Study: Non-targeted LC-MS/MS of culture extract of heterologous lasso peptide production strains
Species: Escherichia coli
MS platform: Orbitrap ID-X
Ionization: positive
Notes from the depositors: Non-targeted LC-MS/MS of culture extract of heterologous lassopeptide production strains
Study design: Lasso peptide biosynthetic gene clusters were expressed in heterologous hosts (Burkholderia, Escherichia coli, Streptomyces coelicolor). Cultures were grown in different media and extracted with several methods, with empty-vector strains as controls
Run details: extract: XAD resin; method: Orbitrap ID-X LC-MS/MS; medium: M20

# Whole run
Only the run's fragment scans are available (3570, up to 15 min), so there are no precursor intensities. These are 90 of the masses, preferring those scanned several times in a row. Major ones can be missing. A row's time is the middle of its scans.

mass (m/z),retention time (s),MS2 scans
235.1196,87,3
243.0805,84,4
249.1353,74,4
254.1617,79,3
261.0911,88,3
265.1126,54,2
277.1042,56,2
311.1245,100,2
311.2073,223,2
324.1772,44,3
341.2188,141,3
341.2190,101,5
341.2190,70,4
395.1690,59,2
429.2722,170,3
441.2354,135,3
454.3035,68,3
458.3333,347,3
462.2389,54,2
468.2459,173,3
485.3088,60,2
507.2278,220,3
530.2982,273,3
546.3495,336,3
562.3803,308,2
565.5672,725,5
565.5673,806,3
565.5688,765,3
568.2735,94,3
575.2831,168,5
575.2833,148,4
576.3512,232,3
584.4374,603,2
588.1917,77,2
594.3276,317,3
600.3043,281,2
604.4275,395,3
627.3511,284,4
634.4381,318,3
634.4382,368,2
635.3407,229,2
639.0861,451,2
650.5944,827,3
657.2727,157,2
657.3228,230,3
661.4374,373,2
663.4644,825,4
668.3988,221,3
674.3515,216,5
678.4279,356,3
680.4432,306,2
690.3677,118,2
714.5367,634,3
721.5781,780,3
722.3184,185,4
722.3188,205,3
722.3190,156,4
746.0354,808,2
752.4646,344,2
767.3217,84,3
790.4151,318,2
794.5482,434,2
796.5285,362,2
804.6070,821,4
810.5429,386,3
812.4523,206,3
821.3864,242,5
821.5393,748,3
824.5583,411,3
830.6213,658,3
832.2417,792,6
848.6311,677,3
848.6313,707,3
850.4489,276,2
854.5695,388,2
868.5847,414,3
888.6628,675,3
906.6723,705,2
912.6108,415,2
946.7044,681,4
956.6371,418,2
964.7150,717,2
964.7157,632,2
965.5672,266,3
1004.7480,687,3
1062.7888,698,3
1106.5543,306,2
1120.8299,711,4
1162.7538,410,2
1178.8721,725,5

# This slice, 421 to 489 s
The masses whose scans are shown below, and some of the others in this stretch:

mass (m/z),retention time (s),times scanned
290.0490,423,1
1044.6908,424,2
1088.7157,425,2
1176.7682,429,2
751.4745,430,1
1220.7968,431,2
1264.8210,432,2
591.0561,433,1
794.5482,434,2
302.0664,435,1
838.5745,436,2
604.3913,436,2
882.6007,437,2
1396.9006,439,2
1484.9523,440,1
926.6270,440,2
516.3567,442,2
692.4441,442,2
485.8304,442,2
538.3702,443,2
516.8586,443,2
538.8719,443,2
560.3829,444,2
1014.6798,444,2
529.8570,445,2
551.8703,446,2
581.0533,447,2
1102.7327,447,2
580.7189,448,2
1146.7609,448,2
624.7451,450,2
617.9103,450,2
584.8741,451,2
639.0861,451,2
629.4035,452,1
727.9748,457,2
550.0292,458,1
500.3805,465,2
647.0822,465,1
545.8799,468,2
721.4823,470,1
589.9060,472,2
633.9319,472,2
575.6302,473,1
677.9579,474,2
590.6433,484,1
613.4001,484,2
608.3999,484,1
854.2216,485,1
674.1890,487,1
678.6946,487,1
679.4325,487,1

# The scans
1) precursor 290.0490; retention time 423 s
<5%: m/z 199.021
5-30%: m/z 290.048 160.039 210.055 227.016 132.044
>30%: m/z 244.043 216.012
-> Fragment formulas: 244.043 C13H10NO2S+, 216.012 C11H6NO2S+, 160.039 C9H6NO2+. Likely formula C14H11NO4S ([M+H]+, ion C14H12NO4S+). (p = 0.86)

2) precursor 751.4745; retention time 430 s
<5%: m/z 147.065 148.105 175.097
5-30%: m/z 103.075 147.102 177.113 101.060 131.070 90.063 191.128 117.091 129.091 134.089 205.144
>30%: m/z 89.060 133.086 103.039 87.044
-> Small ions: 147.102 C7H15O3+, 103.075 C5H11O2+, 103.039 C4H7O3+, 89.060 C4H9O2+, 87.044 C4H7O2+. Ranked ion formulas (unconfirmed): C40H67N2O11+, score 0.24. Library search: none.

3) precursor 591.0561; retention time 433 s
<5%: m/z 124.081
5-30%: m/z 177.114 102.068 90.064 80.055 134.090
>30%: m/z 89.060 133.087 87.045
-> Small ions: 89.060 C4H9O2+, 87.045 C4H7O2+. Formula: undetermined. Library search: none.

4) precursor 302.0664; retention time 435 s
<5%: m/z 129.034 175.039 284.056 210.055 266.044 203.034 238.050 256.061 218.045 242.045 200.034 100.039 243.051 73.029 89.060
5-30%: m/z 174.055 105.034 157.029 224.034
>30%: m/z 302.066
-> Assigned ions: 174.055 C10H8NO2+, 105.034 C7H5O+. Likely formula C15H11NO6 ([M+H]+, ion C15H12NO6+). (p = 0.92)

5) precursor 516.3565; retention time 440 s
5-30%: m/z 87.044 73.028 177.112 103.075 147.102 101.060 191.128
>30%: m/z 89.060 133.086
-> Best ion formula, uncertain: C24H54NO8S+. The call may need more than this one scan. (p = 0.63)

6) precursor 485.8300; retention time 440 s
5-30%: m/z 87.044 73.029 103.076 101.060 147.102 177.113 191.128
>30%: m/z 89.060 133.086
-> Small ions: 103.076 C5H11O2+, 101.060 C5H9O2+, 89.060 C4H9O2+, 87.044 C4H7O2+, 73.029 C3H5O2+. Formula: undetermined. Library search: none.

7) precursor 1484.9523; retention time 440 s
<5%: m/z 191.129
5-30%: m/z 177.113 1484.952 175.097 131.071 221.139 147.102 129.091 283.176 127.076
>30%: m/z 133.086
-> Small ions: 147.102 C7H15O3+, 131.071 C6H11O3+, 129.091 C7H13O2+, 127.076 C7H11O2+. Formula: undetermined. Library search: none.

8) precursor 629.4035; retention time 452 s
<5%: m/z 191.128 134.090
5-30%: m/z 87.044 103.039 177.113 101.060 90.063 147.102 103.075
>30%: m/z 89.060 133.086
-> Small ions: 147.102 C7H15O3+, 103.039 C4H7O3+, 101.060 C5H9O2+, 89.060 C4H9O2+, 87.044 C4H7O2+. Ranked ion formulas (unconfirmed): C35H58NaO8+, score 0.35. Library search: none.

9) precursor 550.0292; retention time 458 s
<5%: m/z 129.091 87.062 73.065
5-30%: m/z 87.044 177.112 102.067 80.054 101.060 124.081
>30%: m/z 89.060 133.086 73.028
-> Small ions: 101.060 C5H9O2+, 89.060 C4H9O2+, 87.044 C4H7O2+, 73.028 C3H5O2+. Ranked ion formulas (unconfirmed): C16H17NNaO19+, score 0.26. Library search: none.

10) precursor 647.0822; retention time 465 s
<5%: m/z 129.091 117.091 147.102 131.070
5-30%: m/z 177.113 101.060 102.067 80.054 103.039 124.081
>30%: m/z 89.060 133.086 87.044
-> Small ions: 103.039 C4H7O3+, 101.060 C5H9O2+, 89.060 C4H9O2+, 87.044 C4H7O2+. Formula: undetermined. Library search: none.

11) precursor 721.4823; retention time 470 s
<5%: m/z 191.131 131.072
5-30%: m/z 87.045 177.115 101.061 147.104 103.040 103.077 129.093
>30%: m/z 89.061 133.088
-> Best ion formula, uncertain: C35H66N6NaO8+. Another ion of the same compound would help confirm this.

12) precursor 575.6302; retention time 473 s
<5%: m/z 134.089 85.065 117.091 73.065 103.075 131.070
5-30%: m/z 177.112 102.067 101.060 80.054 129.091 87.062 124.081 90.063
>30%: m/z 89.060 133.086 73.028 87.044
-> Small ions: 129.091 C7H13O2+, 101.060 C5H9O2+, 89.060 C4H9O2+, 87.044 C4H7O2+, 73.028 C3H5O2+. Formula: undetermined. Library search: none.

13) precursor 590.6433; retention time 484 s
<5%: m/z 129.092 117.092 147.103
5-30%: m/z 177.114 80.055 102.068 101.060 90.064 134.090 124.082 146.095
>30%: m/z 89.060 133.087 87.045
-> Small ions: 101.060 C5H9O2+, 89.060 C4H9O2+, 87.045 C4H7O2+. Formula: undetermined. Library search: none.

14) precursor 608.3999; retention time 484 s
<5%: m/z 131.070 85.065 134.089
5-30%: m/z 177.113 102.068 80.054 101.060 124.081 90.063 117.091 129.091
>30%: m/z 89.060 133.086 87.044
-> Small ions: 129.091 C7H13O2+, 117.091 C6H13O2+, 101.060 C5H9O2+, 89.060 C4H9O2+, 87.044 C4H7O2+. Ranked ion formulas (unconfirmed): C28H59NNaO11+, score 0.08. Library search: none.

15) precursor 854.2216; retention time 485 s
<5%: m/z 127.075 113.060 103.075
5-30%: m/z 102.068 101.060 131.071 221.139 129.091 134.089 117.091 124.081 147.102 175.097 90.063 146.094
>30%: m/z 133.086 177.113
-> Small ions: 147.102 C7H15O3+, 131.071 C6H11O3+, 129.091 C7H13O2+, 117.091 C6H13O2+, 101.060 C5H9O2+. Formula: undetermined. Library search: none.

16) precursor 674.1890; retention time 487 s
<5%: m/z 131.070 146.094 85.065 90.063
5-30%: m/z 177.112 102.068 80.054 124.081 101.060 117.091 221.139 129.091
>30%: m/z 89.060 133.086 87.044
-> Small ions: 129.091 C7H13O2+, 117.091 C6H13O2+, 101.060 C5H9O2+, 89.060 C4H9O2+, 87.044 C4H7O2+. Formula: undetermined. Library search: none.

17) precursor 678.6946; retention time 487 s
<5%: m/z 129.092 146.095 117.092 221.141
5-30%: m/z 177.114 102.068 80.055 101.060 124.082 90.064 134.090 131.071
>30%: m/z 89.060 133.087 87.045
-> Small ions: 101.060 C5H9O2+, 89.060 C4H9O2+, 87.045 C4H7O2+. Formula: undetermined. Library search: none.

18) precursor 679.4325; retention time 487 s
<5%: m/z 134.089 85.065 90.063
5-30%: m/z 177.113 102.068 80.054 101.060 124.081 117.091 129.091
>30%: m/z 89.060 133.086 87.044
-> Small ions: 129.091 C7H13O2+, 117.091 C6H13O2+, 101.060 C5H9O2+, 89.060 C4H9O2+, 87.044 C4H7O2+. Formula: undetermined. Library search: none.

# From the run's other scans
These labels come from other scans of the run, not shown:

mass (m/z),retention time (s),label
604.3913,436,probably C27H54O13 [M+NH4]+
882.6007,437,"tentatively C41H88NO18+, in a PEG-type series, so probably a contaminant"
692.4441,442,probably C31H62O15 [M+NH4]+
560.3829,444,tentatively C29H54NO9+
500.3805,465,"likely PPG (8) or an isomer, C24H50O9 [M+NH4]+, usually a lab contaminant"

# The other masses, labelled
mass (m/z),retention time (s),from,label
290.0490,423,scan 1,probably C14H11NO4S [M+H]+
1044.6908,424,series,"probably an ethoxylated polymer, one of a series with steps of C2H4O"
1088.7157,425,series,"probably an ethoxylated polymer, one of a series with steps of C2H4O"
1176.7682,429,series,"probably an ethoxylated polymer, one of a series with steps of C2H4O"
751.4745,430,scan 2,not assigned
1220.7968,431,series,"probably an ethoxylated polymer, one of a series with steps of C2H4O"
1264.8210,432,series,"probably an ethoxylated polymer, one of a series with steps of C2H4O"
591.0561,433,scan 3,not assigned
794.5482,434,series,"probably an ethoxylated polymer, one of a series with steps of C2H4O"
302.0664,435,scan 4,probably C15H11NO6 [M+H]+
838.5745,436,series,"probably an ethoxylated polymer, one of a series with steps of C2H4O"
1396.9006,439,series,"probably an ethoxylated polymer, one of a series with steps of C2H4O"
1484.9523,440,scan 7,not assigned
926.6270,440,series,"probably an ethoxylated polymer, one of a series with steps of C2H4O"
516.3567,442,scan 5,tentatively C24H54NO8S+
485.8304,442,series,"probably an ethoxylated polymer, one of a series with steps of C2H4O"
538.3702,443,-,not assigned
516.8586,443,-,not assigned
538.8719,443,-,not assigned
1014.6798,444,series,"probably an ethoxylated polymer, one of a series with steps of C2H4O"
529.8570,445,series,"probably an ethoxylated polymer, one of a series with steps of C2H4O"
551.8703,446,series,"probably an ethoxylated polymer, one of a series with steps of C2H4O"
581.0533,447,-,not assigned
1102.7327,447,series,"probably an ethoxylated polymer, one of a series with steps of C2H4O"
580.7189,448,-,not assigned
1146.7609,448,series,"probably an ethoxylated polymer, one of a series with steps of C2H4O"
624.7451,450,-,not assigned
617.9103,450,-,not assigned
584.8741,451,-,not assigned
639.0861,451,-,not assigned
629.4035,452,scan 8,not assigned
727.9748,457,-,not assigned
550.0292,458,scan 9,not assigned
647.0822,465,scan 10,not assigned
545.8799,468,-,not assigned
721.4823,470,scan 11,tentatively C35H66N6NaO8+
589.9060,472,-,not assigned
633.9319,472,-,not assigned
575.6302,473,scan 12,not assigned
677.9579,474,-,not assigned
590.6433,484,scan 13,not assigned
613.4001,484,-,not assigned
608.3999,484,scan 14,not assigned
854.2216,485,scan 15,not assigned
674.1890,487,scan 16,not assigned
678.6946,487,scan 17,not assigned
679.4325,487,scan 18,not assigned